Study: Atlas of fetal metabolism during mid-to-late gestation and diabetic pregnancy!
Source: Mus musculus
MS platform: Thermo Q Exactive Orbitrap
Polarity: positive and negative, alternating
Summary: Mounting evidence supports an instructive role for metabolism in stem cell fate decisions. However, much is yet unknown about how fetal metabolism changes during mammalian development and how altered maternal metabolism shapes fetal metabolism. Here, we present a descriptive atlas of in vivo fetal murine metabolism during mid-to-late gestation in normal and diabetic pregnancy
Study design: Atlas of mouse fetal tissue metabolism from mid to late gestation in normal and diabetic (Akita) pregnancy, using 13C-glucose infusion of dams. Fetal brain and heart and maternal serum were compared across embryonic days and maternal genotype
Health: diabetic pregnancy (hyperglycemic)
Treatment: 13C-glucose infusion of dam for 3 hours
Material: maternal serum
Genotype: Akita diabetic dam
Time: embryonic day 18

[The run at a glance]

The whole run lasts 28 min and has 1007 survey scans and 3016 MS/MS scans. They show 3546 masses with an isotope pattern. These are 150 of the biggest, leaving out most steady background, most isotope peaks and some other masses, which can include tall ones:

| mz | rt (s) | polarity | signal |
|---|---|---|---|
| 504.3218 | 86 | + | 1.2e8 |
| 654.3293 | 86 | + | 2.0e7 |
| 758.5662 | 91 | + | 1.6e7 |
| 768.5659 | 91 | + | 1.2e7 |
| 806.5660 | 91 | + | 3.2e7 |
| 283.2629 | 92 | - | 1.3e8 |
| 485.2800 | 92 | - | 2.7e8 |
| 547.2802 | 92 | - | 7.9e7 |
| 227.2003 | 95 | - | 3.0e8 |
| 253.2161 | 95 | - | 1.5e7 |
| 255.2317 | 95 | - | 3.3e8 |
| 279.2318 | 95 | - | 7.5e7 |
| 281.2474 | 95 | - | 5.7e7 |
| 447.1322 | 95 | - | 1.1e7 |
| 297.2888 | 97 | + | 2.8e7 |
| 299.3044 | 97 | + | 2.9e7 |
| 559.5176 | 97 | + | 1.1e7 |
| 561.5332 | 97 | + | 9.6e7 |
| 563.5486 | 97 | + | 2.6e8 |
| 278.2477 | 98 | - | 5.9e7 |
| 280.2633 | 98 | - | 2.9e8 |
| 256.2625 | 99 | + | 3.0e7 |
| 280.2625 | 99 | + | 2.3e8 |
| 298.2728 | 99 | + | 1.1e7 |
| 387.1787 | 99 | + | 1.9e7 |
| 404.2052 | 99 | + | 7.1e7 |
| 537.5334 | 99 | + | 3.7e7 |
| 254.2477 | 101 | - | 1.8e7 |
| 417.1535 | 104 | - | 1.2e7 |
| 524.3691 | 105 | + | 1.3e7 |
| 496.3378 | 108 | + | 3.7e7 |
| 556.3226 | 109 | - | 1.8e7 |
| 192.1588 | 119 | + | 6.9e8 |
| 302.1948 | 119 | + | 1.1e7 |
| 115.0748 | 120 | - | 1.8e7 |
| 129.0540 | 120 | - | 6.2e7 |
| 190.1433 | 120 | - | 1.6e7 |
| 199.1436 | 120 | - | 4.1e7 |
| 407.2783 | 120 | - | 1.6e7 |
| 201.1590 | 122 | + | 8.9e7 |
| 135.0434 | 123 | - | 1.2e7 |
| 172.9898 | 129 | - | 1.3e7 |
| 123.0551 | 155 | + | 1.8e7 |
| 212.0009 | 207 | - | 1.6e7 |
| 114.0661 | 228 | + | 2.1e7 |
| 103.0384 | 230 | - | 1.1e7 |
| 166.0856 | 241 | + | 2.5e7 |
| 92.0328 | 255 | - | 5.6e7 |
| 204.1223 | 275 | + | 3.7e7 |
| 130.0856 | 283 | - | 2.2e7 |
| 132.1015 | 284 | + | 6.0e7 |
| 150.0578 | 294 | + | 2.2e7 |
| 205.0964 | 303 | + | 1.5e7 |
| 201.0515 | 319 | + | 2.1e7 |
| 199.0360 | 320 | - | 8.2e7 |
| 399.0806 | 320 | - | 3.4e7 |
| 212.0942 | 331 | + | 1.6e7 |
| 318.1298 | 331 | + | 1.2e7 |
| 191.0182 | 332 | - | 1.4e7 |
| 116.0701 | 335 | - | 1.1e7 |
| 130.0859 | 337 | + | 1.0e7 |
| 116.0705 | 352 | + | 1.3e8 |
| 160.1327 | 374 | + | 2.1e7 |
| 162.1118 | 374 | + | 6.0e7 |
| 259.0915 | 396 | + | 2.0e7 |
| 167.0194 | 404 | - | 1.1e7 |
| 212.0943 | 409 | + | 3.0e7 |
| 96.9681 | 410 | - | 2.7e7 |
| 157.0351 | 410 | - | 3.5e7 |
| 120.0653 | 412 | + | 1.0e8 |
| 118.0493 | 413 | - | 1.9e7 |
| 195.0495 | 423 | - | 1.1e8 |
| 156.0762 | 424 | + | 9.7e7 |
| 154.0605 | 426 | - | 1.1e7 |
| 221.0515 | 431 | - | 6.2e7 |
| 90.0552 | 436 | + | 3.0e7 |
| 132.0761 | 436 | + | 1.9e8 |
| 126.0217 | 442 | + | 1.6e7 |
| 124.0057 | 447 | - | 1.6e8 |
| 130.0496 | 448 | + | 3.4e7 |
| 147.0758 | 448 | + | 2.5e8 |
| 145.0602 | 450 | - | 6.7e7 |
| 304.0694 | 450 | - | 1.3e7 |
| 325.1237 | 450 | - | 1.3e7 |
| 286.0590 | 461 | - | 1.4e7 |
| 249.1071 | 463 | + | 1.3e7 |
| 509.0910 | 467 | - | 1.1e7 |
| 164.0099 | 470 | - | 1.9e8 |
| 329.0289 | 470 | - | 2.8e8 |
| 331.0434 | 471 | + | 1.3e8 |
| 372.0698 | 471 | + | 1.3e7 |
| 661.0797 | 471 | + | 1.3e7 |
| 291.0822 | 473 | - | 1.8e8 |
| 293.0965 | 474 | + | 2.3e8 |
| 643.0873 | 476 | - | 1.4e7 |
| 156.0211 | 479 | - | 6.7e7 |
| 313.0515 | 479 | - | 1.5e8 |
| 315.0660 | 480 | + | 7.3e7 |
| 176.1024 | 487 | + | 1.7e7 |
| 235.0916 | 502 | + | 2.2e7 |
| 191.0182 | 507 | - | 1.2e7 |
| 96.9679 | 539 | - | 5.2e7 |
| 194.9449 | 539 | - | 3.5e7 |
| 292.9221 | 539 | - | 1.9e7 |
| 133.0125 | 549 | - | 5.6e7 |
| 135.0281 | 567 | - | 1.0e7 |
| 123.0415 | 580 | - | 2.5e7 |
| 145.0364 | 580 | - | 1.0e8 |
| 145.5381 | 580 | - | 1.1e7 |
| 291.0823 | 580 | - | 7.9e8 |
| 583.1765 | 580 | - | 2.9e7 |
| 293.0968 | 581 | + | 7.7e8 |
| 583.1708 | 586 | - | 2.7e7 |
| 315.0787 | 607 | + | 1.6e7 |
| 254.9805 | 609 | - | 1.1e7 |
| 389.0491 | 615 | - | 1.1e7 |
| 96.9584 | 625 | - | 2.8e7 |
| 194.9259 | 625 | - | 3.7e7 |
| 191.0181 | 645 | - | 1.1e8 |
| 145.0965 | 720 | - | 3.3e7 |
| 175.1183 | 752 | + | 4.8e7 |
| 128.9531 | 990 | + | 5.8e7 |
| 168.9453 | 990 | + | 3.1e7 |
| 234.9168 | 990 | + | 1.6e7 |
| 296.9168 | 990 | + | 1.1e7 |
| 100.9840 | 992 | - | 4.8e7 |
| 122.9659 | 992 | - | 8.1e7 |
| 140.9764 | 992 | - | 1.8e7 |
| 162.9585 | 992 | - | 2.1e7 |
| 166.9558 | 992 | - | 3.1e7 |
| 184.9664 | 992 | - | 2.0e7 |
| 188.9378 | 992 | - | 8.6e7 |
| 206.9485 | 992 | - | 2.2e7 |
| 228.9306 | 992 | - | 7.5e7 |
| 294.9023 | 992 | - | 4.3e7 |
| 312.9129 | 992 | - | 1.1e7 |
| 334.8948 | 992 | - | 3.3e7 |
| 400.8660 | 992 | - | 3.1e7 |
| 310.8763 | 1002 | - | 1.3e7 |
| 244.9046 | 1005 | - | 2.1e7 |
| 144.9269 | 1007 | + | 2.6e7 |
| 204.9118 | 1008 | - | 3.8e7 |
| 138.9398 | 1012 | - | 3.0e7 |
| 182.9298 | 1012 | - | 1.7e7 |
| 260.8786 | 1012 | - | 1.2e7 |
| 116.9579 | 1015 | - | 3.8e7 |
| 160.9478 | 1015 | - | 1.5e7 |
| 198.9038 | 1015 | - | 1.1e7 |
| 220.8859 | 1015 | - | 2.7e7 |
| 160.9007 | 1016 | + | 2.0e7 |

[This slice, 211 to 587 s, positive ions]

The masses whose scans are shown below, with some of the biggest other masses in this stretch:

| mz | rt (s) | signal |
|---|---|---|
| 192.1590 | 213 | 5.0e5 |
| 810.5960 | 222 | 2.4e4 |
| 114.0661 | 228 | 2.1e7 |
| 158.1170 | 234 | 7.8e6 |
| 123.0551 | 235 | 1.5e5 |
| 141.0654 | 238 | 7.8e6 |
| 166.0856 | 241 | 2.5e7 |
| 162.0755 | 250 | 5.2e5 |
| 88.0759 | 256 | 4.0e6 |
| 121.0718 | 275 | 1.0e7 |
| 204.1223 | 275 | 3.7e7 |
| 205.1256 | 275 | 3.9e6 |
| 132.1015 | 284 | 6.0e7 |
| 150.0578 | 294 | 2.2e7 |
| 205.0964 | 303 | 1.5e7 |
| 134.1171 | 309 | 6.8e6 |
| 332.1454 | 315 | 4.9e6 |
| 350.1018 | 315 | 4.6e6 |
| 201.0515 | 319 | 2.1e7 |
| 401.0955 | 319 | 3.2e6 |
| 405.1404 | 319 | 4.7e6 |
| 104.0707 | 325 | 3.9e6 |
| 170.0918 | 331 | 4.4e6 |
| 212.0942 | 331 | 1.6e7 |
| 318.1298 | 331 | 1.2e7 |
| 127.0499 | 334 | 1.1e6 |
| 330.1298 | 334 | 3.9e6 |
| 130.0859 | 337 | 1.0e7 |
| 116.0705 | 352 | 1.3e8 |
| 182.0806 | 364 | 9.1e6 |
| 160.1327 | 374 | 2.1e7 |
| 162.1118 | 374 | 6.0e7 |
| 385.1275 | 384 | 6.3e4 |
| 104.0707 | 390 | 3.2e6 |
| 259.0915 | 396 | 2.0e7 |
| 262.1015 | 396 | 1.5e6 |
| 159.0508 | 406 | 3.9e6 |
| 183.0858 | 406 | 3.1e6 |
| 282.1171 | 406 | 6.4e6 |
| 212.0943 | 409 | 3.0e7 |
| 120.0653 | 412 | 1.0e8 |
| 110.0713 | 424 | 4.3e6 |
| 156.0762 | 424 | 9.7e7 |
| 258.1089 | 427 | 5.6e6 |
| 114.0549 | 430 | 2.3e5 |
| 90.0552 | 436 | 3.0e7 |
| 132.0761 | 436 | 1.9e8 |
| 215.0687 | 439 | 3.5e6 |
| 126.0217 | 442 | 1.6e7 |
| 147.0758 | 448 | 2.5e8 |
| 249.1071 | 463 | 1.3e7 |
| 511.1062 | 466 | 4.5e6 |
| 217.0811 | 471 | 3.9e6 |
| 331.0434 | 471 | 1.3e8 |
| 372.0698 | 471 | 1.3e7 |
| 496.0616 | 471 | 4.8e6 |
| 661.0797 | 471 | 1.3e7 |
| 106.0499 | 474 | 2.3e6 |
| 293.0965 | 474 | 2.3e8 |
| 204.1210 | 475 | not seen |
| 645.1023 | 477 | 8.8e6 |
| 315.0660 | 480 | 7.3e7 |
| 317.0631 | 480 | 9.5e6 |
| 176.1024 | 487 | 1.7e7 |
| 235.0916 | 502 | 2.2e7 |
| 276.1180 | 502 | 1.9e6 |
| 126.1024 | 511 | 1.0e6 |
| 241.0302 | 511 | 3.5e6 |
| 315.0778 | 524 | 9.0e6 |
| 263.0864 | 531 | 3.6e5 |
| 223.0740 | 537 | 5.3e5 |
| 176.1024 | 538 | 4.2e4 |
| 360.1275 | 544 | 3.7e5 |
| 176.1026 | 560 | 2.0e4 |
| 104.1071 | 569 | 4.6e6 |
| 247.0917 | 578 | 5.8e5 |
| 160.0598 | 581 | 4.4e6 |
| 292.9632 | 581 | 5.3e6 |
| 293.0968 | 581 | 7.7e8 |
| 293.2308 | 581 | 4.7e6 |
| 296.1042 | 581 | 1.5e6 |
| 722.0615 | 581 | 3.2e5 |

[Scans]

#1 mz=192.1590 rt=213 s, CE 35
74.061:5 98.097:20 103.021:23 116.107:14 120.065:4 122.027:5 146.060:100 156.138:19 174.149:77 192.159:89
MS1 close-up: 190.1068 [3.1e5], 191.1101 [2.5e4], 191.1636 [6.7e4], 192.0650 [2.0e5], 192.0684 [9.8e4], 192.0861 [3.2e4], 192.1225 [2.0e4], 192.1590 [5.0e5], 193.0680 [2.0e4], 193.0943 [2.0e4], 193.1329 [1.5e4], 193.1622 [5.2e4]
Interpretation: [M+H]+ of C9H21NO3; best candidate, uncertain: Triisopropanolamine, CC(O)CN(CC(C)O)CC(C)O. Class: Organonitrogen compounds.
Peak formulas, by exact mass: 74.061 = C3H8NO+ (loss of C6H14O2) | 98.097 = C6H12N+ | 116.107 = C6H14NO+ (loss of C3H8O2) | 120.065 = C4H10NO3+ (loss of C5H12) | 156.138 = C9H18NO+ (loss of 2 H2O) | 174.149 = C9H20NO2+ (loss of H2O) | 192.159 = precursor
Chance of each structure for C9H21NO3 [M+H]+: 68% Triisopropanolamine, CC(O)CN(CC(C)O)CC(C)O | 4% 1-[bis(2-hydroxypropyl)amino]propan-1-ol, CCC(O)N(CC(C)O)CC(C)O | 28% other

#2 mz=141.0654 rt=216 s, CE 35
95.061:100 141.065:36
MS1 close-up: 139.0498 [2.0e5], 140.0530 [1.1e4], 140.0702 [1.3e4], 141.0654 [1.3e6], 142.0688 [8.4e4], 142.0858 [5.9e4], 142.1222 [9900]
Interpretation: Ion C6H9N2O2+, likely [M+H]+ of C6H8N2O2; structure open.
Peak formulas, by exact mass: 95.061 = C5H7N2+ (loss of CH2O2) | 141.065 = precursor
Chance of each structure for C6H8N2O2 [M+H]+: 26% Methylimidazoleacetic acid, Cn1cnc(CC(=O)O)c1 | 74% other

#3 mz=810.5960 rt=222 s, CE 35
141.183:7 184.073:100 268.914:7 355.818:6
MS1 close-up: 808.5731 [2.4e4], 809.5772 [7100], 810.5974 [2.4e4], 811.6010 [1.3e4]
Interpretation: Ion C46H85NO8P+, likely [M+H]+ of C46H84NO8P; structure open. Class: Glycerophospholipids.
Peak formulas, by exact mass: 184.073 = C5H15NO4P+

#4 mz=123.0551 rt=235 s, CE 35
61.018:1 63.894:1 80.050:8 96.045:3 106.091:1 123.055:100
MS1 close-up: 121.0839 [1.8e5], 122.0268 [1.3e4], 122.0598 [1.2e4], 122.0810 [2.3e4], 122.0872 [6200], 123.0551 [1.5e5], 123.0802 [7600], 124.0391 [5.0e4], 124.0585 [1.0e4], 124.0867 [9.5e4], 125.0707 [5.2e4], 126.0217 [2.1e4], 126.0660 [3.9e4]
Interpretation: Ion formula C6H7N2O+; adduct and structure open.
Peak formulas, by exact mass: 80.050 = C5H6N+ (loss of HNCO) | 96.045 = C5H6NO+ (loss of HCN) | 123.055 = precursor
Chance of each structure for C6H6N2O [M+H]+: 21% Nicotinamide, NC(=O)c1cccnc1 | 10% Isonicotinamide, NC(=O)c1ccncc1 | 69% other

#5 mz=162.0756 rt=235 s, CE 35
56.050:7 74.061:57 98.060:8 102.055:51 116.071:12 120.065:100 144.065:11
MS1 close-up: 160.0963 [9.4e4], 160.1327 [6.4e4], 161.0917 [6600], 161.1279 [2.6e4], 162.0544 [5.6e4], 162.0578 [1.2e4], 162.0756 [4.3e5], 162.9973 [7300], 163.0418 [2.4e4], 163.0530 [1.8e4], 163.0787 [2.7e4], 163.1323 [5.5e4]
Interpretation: Ion C6H12NO4+, likely [M+H]+ of C6H11NO4; structure open.
Peak formulas, by exact mass: 56.050 = C3H6N+ (loss of C3H6O4) | 74.061 = C3H8NO+ (loss of C3H4O3) | 98.060 = C5H8NO+ (loss of CH2O2 + H2O) | 102.055 = C4H8NO2+ (loss of C2H4O2) | 116.071 = C5H10NO2+ (loss of CH2O2) | 120.065 = C4H10NO3+ (loss of C2H2O) | 144.065 = C6H10NO3+ (loss of H2O)
Chance of each structure for C6H11NO4 [M+H]+: 35% N-acetyl-threonine, CC(=O)NC(C(=O)O)C(C)O | 65% other

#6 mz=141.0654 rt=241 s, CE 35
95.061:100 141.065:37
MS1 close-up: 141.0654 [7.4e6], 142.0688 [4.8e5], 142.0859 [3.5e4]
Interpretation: Ion C6H9N2O2+, likely [M+H]+ of C6H8N2O2; structure open.
Peak formulas, by exact mass: 95.061 = C5H7N2+ (loss of CH2O2) | 141.065 = precursor
Chance of each structure for C6H8N2O2 [M+H]+: 26% Methylimidazoleacetic acid, Cn1cnc(CC(=O)O)c1 | 74% other

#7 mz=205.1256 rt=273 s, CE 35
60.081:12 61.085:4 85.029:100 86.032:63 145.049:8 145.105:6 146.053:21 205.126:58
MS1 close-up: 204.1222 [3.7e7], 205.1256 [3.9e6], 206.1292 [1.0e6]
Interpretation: Ion formula C9H18NO4+; adduct and structure open. Class: Carboxylic acids and derivatives. The selected precursor is its M+1 isotope peak.

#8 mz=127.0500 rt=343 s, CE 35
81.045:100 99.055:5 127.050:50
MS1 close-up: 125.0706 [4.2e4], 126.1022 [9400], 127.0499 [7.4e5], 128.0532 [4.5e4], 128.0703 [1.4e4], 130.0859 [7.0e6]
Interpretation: Ion C5H7N2O2+, likely [M+H]+ of C5H6N2O2; structure open.
Peak formulas, by exact mass: 81.045 = C4H5N2+ (loss of CH2O2) | 99.055 = C4H7N2O+ (loss of CO) | 127.050 = precursor
Chance of each structure for C5H6N2O2 [M+H]+: 11% 4-imidazoleacetic acid, O=C(O)Cc1cnc[nH]1 | 11% 1-Imidazoleacetic acid, O=C(O)Cn1ccnc1 | 78% other

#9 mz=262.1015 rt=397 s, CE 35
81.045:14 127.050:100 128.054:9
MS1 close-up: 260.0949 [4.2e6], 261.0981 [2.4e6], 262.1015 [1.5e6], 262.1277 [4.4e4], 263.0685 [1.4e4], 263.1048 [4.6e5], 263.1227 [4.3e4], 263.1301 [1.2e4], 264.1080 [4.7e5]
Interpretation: Low-mass fragments fit 127.050 C5H7N2O2+, 81.045 C4H5N2+.

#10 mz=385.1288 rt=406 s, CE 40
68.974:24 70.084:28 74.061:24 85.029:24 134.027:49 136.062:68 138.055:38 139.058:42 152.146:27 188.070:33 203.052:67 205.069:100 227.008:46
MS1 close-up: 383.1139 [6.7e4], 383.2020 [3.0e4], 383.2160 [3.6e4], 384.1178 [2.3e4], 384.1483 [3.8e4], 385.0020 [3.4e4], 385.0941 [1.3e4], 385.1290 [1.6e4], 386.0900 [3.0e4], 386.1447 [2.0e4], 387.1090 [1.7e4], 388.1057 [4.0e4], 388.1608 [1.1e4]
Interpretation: [M+H]+ of C14H20N6O5S; best candidate, uncertain: S-adenosylhomocysteine, Nc1ncnc2c1ncn2C1OC(CSCCC(N)C(=O)O)C(O)C1O. The spectrum may be mixed.
Peak formulas, by exact mass: 74.061 = C3H8NO+ | 85.029 = C4H5O2+ | 134.027 = C4H8NO2S+ | 136.062 = C5H6N5+ | 138.055 = C7H8NO2+ | 139.058 = C8H11S+ | 188.070 = C11H10NO2+ (loss of C3H11N5O3S)
Chance of each structure for C14H20N6O5S [M+H]+: 64% S-adenosylhomocysteine, Nc1ncnc2c1ncn2C1OC(CSCCC(N)C(=O)O)C(O)C1O | 36% other

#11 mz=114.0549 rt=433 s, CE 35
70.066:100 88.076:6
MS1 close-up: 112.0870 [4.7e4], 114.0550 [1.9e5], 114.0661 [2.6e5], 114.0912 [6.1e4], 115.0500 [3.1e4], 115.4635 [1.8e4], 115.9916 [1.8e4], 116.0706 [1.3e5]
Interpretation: Ion formula C5H8NO2+; adduct and structure open. The spectrum may be mixed.
Peak formulas, by exact mass: 70.066 = C4H8N+ (loss of CO2)
Chance of each structure for C5H7NO2 [M+H]+: 11% 3,4-Dihydro-2H-pyrrole-5-carboxylic acid, O=C(O)C1=NCCC1 | 89% other

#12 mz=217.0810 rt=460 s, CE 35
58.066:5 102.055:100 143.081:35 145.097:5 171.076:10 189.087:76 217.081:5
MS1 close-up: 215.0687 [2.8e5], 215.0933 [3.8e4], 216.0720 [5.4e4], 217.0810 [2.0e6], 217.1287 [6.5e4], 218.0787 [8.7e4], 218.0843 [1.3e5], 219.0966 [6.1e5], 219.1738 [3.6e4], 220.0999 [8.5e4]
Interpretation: Ion C8H13N2O5+, likely [M+H]+ of C8H12N2O5; structure open. Class: Carboxylic acids and derivatives.
Peak formulas, by exact mass: 58.066 = C3H8N+ (loss of C5H5NO5) | 102.055 = C4H8NO2+ (loss of C4H5NO3) | 143.081 = C6H11N2O2+ (loss of C2H2O3) | 145.097 = C6H13N2O2+ (loss of C2O3) | 171.076 = C7H11N2O3+ (loss of CH2O2) | 189.087 = C7H13N2O4+ (loss of CO) | 217.081 = precursor
Chance of each structure: 22% 2-[4-(carboxymethyl)-3-oxopiperazin-1-yl]acetic acid, O=C(O)CN1CCN(CC(=O)O)C(=O)C1 as [M+H]+ | 11% Ethylenediaminetriacetic acid, O=C(O)CNCCN(CC(=O)O)CC(=O)O as [M+H-H2O]+ | 67% other

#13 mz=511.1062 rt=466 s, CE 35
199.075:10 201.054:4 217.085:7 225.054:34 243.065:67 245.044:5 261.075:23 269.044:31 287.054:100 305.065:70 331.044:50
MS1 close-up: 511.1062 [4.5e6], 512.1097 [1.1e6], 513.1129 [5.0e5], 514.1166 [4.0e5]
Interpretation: Mass differences fit C6H12O6 to 331.044. Formula candidates: C22H23O14+, score 0.60. If right, neutral C22H22O14, [M+H]+. Assuming C22H23O14+: assigned ions: 331.044 C16H11O8+, 305.065 C15H13O7+, 287.054 C15H11O6+, 269.044 C15H9O5+, 261.075 C14H13O5+, 245.044 C13H9O5+, 243.065 C14H11O4+, 225.054 C14H9O3+, 217.085 C13H13O3+, 201.054 C12H9O3+, 199.075 C13H11O2+.

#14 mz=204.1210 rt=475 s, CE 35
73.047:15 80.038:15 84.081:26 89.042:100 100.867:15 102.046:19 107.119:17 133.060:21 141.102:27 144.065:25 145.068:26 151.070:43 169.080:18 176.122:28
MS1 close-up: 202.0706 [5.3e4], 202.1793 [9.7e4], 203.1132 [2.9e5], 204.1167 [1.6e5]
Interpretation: Low-mass fragments fit 144.065 C6H10NO3+.

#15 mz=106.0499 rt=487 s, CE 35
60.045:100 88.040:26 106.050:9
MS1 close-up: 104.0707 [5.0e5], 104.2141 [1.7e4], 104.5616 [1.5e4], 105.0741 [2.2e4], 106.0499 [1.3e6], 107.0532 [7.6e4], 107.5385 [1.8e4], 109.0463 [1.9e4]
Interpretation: SERINE, NC(CO)C(=O)O; C3H7NO3, [M+H]+. No standard was run. Class: Carboxylic acids and derivatives.
Peak formulas, by exact mass: 60.045 = C2H6NO+ (loss of CH2O2) | 88.040 = C3H6NO2+ (loss of H2O) | 106.050 = precursor
Chance of each structure for C3H7NO3 [M+H]+: 92% SERINE, NC(CO)C(=O)O | 8% other

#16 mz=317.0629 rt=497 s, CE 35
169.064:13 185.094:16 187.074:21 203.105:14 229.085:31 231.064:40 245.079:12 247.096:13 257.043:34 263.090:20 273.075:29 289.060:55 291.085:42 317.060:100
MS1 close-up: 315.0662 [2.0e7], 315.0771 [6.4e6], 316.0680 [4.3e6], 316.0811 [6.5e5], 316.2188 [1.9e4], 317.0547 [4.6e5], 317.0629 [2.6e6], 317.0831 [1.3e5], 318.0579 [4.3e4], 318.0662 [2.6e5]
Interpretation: Mass differences fit CO2 to 273.075, C2H4O2 to 257.043, C3H2O3 to 231.064.

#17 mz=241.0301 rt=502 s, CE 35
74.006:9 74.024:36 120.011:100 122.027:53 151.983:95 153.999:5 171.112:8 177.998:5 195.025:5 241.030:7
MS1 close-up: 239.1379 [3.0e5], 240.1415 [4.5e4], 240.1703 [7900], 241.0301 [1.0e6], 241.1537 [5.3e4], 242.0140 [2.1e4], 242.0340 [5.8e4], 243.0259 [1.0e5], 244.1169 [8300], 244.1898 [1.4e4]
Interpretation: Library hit: Cystine; C6H12N2O4S2; [M+H]+; NC(CSSCC(N)C(=O)O)C(=O)O. Compound class: Organic acids and derivatives / Carboxylic acids and derivatives.
Peak formulas, by exact mass: 74.006 = C2H4NS+ (loss of C4H9NO4S) | 74.024 = C2H4NO2+ (loss of C4H9NO2S2) | 120.011 = C3H6NO2S+ (loss of C3H7NO2S) | 122.027 = C3H8NO2S+ (loss of C3H5NO2S) | 151.983 = C3H6NO2S2+ (loss of C3H7NO2) | 153.999 = C3H8NO2S2+ (loss of C3H5NO2) | 177.998 = C5H8NO2S2+ (loss of CH5NO2) | 195.025 = C5H11N2O2S2+ (loss of CH2O2) | 241.030 = precursor

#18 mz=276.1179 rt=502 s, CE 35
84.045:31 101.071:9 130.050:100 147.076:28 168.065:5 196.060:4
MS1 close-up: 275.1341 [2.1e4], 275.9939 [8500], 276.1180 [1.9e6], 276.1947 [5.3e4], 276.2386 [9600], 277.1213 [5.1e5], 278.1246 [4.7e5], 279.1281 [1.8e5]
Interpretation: [M+H]+ of gamma-Glutamylglutamine (C10H17N3O6); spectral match. C(CCC(N)=O)(NC(=O)CCC(N)C(=O)O)C(=O)O Ambiguous: Glu-Gln (NC(=O)CCC(NC(=O)C(N)CCC(=O)O)C(=O)O) fits too.
Peak formulas, by exact mass: 84.045 = C4H6NO+ (loss of C6H12N2O5) | 101.071 = C4H9N2O+ (loss of C6H9NO5) | 130.050 = C5H8NO3+ (loss of C5H10N2O3) | 147.076 = C5H11N2O3+ (loss of C5H7NO3) | 168.065 = C8H10NO3+ (loss of C2H8N2O3) | 196.060 = C9H10NO4+

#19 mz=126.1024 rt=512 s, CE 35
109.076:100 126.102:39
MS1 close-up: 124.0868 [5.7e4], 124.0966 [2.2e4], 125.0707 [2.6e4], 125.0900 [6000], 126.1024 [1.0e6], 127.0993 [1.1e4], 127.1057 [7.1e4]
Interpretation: Ion formula C6H12N3+; adduct and structure open. Class: Organonitrogen compounds.
Peak formulas, by exact mass: 109.076 = C6H9N2+ (loss of NH3) | 126.102 = precursor

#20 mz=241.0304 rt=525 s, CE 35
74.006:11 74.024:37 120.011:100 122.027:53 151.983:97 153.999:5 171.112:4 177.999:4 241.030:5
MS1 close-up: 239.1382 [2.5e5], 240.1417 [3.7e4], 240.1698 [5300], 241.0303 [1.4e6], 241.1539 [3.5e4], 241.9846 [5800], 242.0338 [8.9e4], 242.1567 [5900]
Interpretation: [M+H]+, C6H12N2O4S2, NC(CSSCC(N)C(=O)O)C(=O)O, Cystine [level 2]. Compound class: Organic acids and derivatives / Carboxylic acids and derivatives.
Peak formulas, by exact mass: 74.006 = C2H4NS+ (loss of C4H9NO4S) | 74.024 = C2H4NO2+ (loss of C4H9NO2S2) | 120.011 = C3H6NO2S+ (loss of C3H7NO2S) | 122.027 = C3H8NO2S+ (loss of C3H5NO2S) | 151.983 = C3H6NO2S2+ (loss of C3H7NO2) | 153.999 = C3H8NO2S2+ (loss of C3H5NO2) | 177.999 = C5H8NO2S2+ (loss of CH5NO2) | 241.030 = precursor

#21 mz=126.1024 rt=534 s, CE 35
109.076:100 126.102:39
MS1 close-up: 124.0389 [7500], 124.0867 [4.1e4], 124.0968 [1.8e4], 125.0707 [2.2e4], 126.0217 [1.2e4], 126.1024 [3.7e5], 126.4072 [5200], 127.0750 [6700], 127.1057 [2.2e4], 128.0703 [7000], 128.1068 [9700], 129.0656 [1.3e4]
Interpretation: Ion formula C6H12N3+; adduct and structure open. Class: Organonitrogen compounds.
Peak formulas, by exact mass: 109.076 = C6H9N2+ (loss of NH3) | 126.102 = precursor

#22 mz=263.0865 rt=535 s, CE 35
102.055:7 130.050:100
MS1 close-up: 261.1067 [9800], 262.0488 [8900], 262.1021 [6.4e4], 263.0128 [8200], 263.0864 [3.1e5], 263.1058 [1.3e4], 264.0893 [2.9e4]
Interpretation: Ion C9H15N2O7+, likely [M+H]+ of C9H14N2O7; structure open. Class: Carboxylic acids and derivatives.
Peak formulas, by exact mass: 102.055 = C4H8NO2+ (loss of C5H7NO5) | 130.050 = C5H8NO3+ (loss of C4H7NO4)
Chance of each structure for C9H14N2O7 [M+H]+: 21% O=CN(CCN(CC(=O)O)CC(=O)O)CC(=O)O (in silico) | 79% other

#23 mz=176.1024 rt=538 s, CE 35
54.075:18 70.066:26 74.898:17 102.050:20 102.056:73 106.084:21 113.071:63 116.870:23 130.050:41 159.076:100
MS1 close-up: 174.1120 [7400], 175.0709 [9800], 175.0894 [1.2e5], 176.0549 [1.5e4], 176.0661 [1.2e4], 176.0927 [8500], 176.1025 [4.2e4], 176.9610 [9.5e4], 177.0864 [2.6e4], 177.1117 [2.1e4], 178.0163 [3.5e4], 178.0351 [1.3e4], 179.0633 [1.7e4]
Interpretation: Ion C6H14N3O3+, likely [M+H]+ of C6H13N3O3; structure open.
Peak formulas, by exact mass: 70.066 = C4H8N+ (loss of C2H6N2O3) | 102.056 = C4H8NO2+ (loss of C2H6N2O) | 113.071 = C5H9N2O+ (loss of CH5NO2) | 130.050 = C5H8NO3+ (loss of CH6N2) | 159.076 = C6H11N2O3+ (loss of NH3)
Chance of each structure for C6H13N3O3 [M+H]+: 10% 4-amino-2-[(2-aminoacetyl)amino]butanoic acid, NCCC(NC(=O)CN)C(=O)O (in silico) | 6% 5-amino-2-(aminomethylamino)-5-oxopentanoic acid, NCNC(CCC(N)=O)C(=O)O | 6% Citrulline, NC(=O)NCCCC(N)C(=O)O | 78% other

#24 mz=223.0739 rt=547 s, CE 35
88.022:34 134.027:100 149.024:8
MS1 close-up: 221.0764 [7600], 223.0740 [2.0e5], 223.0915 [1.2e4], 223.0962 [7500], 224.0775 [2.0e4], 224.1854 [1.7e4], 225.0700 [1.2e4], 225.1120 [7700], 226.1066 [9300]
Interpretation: Cystathionine, NC(CCSCC(N)C(=O)O)C(=O)O; C7H14N2O4S, [M+H]+. No standard was run. Class: Carboxylic acids and derivatives.
Peak formulas, by exact mass: 88.022 = C3H6NS+ (loss of C4H9NO4) | 134.027 = C4H8NO2S+ (loss of C3H7NO2)
Chance of each structure for C7H14N2O4S [M+H]+: 91% Cystathionine, NC(CCSCC(N)C(=O)O)C(=O)O | 9% other

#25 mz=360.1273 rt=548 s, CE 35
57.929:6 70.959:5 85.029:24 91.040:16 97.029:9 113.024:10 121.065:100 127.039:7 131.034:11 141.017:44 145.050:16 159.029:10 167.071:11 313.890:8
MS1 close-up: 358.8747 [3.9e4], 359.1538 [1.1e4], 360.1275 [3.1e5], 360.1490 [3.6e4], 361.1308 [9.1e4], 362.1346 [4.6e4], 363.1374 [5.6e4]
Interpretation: Ion C15H22NO9+, likely [M+NH4]+ of C15H18O9; structure open.
Peak formulas, by exact mass: 85.029 = C4H5O2+ | 91.040 = C3H7O3+ | 97.029 = C5H5O2+ | 113.024 = C5H5O3+ | 121.065 = C8H9O+ | 127.039 = C6H7O3+ | 131.034 = C5H7O4+ | 141.017 = C6H5O4+ | 145.050 = C6H9O4+ | 159.029 = C6H7O5+ | 167.071 = C9H11O3+ (loss of C6H11NO6)

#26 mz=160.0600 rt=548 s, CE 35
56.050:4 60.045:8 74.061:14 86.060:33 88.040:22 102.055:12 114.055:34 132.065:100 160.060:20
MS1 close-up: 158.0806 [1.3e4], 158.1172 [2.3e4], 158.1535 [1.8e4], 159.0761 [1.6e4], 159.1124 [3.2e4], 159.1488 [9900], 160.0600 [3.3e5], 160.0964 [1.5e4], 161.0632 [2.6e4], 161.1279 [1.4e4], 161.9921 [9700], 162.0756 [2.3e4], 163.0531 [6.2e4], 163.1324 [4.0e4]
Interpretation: Ion formula C6H10NO4+; adduct and structure open. Class: Carboxylic acids and derivatives. Possibly formed in the source.
Peak formulas, by exact mass: 56.050 = C3H6N+ (loss of C3H4O4) | 60.045 = C2H6NO+ (loss of C4H4O3) | 74.061 = C3H8NO+ (loss of C3H2O3) | 86.060 = C4H8NO+ (loss of C2H2O3) | 88.040 = C3H6NO2+ (loss of C3H4O2) | 102.055 = C4H8NO2+ (loss of C2H2O2) | 114.055 = C5H8NO2+ (loss of CH2O2) | 132.065 = C5H10NO3+ (loss of CO) | 160.060 = precursor

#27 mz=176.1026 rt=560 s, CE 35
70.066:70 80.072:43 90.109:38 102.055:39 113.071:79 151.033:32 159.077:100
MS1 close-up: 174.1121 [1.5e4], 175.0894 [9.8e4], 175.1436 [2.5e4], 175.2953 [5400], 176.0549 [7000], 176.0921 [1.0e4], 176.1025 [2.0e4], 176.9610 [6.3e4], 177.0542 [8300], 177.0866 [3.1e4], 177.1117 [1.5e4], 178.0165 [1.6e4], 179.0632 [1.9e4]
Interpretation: Likely Citrulline, NC(=O)NCCCC(N)C(=O)O (C6H13N3O3, [M+H]+).
Peak formulas, by exact mass: 70.066 = C4H8N+ (loss of C2H6N2O3) | 102.055 = C4H8NO2+ from *CCC(N)C(=O)O | 113.071 = C5H9N2O+ (loss of CH5NO2) | 159.077 = C6H11N2O3+ (loss of NH3)
Chance of each structure for C6H13N3O3 [M+H]+: 76% Citrulline, NC(=O)NCCCC(N)C(=O)O | 24% other

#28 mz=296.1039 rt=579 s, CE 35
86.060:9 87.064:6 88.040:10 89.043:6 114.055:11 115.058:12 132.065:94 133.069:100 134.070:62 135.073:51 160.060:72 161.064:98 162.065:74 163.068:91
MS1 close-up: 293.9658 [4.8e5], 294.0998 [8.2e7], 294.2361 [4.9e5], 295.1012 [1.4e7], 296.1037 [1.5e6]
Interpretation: Low-mass fragments fit 132.065 C5H10NO3+, 114.055 C5H8NO2+, 88.040 C3H6NO2+, 86.060 C4H8NO+.

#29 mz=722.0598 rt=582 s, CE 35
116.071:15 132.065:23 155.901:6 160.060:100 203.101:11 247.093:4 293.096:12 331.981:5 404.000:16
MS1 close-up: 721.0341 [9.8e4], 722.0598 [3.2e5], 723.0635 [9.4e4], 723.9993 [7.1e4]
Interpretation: Low-mass fragments fit 132.065 C5H10NO3+, 116.071 C5H10NO2+.

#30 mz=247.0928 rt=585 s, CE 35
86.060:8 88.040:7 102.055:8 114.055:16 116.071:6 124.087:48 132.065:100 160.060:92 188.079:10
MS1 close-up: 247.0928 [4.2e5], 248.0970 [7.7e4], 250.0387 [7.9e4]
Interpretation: Ion C9H15N2O6+, likely [M+H]+ of C9H14N2O6; structure open. Class: Carboxylic acids and derivatives.
Peak formulas, by exact mass: 86.060 = C4H8NO+ (loss of C5H7NO5) | 88.040 = C3H6NO2+ (loss of C6H9NO4) | 102.055 = C4H8NO2+ (loss of C5H7NO4) | 114.055 = C5H8NO2+ (loss of C4H7NO4) | 116.071 = C5H10NO2+ (loss of C4H5NO4) | 132.065 = C5H10NO3+ (loss of C4H5NO3) | 160.060 = C6H10NO4+ (loss of C3H5NO2)
Chance of each structure: 17% O=C(O)CN(CO)CCN(CC(=O)O)CC(=O)O as [M+H-H2O]+ | 11% O=C(O)CN(CCN1COC(=O)C1)CC(=O)O as [M+H]+ (in silico) | 4% C=[N+](CCN(CC(=O)O)CC(=O)O)CC(=O)O as [M]+ | 68% other

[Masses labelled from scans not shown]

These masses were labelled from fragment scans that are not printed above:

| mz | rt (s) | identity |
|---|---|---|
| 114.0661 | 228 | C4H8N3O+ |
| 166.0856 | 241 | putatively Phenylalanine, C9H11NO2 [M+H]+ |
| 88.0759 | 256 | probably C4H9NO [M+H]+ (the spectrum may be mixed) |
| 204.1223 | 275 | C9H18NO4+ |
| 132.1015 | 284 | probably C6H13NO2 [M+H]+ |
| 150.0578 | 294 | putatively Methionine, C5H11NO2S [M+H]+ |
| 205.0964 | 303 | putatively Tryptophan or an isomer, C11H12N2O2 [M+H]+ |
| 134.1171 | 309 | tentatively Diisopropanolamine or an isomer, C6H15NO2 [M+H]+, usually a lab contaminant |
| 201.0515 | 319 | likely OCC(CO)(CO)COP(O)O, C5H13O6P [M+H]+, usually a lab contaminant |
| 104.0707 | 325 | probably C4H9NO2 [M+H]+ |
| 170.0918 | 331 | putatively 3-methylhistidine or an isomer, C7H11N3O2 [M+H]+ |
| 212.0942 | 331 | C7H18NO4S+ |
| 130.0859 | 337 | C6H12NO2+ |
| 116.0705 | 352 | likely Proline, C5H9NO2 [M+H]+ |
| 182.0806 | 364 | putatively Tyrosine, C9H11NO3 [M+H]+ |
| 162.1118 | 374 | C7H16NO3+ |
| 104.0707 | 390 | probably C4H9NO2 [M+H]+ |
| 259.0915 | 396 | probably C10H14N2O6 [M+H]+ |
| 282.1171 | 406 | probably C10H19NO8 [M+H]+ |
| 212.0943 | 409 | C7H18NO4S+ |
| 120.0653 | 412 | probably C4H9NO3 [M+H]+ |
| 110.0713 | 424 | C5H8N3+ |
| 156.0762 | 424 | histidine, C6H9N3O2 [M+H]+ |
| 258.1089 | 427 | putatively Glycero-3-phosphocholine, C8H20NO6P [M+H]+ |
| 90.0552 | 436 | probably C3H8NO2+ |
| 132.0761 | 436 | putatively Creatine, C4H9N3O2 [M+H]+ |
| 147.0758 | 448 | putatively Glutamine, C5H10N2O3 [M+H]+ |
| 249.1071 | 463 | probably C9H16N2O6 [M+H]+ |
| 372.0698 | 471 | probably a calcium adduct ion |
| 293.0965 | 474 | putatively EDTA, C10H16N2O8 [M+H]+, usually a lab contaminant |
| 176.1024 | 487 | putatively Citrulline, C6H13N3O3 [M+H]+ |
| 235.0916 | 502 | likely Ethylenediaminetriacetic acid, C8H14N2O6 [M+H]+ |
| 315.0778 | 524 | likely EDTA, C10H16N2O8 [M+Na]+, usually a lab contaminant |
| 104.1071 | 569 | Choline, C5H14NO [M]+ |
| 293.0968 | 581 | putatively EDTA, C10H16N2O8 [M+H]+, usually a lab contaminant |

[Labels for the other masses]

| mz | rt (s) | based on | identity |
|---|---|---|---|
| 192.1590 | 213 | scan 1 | tentatively Triisopropanolamine, C9H21NO3 [M+H]+, usually a lab contaminant |
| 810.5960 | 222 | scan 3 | probably C46H84NO8P [M+H]+ |
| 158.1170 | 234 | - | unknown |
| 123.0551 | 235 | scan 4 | C6H7N2O+ |
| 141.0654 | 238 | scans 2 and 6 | probably C6H8N2O2 [M+H]+ |
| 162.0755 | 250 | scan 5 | probably C6H11NO4 [M+H]+ |
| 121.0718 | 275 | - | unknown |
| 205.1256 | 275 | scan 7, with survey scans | probably an isotope peak of 204.1223 |
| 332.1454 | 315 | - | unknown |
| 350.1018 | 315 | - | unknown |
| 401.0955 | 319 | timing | probably [2M+H]+ of the molecule that gives 201.0515 (likely OCC(CO)(CO)COP(O)O), usually a lab contaminant |
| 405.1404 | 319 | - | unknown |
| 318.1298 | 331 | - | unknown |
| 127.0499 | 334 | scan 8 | probably C5H6N2O2 [M+H]+ |
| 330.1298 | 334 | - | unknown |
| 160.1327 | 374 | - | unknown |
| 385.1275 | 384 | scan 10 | tentatively S-adenosylhomocysteine, C14H20N6O5S [M+H]+ (the spectrum may be mixed) |
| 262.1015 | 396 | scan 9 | unknown |
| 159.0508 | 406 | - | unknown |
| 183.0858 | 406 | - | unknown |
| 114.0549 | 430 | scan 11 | C5H8NO2+ (the spectrum may be mixed) |
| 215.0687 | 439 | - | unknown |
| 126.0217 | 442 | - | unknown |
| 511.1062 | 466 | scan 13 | unknown |
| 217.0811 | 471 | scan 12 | probably C8H12N2O5 [M+H]+ |
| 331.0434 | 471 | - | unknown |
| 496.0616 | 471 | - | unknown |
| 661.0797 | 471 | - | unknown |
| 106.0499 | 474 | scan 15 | SERINE, C3H7NO3 [M+H]+ |
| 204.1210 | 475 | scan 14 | unknown |
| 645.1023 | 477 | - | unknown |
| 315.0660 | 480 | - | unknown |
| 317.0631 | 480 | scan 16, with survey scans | probably an isotope peak of 315.0660 |
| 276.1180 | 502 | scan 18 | putatively gamma-Glutamylglutamine or an isomer, C10H17N3O6 [M+H]+ |
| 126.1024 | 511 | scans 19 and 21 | C6H12N3+ |
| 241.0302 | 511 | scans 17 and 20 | putatively Cystine, C6H12N2O4S2 [M+H]+ |
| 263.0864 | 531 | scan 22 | probably C9H14N2O7 [M+H]+ |
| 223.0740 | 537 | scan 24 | Cystathionine, C7H14N2O4S [M+H]+ |
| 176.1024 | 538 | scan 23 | probably C6H13N3O3 [M+H]+ |
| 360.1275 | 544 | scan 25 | probably C15H18O9 [M+NH4]+ |
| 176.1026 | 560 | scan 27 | likely Citrulline, C6H13N3O3 [M+H]+ |
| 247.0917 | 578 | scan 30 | probably C9H14N2O6 [M+H]+ |
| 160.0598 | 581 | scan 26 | C6H10NO4+ |
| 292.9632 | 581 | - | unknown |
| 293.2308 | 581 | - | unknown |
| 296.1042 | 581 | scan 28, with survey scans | probably an isotope peak of 293.0968 |
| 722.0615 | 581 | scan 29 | unknown |

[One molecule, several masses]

- At 319 s, 2 masses probably come from one molecule, likely OCC(CO)(CO)COP(O)O (C5H13O6P), usually a lab contaminant: 201.0515 [M+H]+ and 401.0955 [2M+H]+.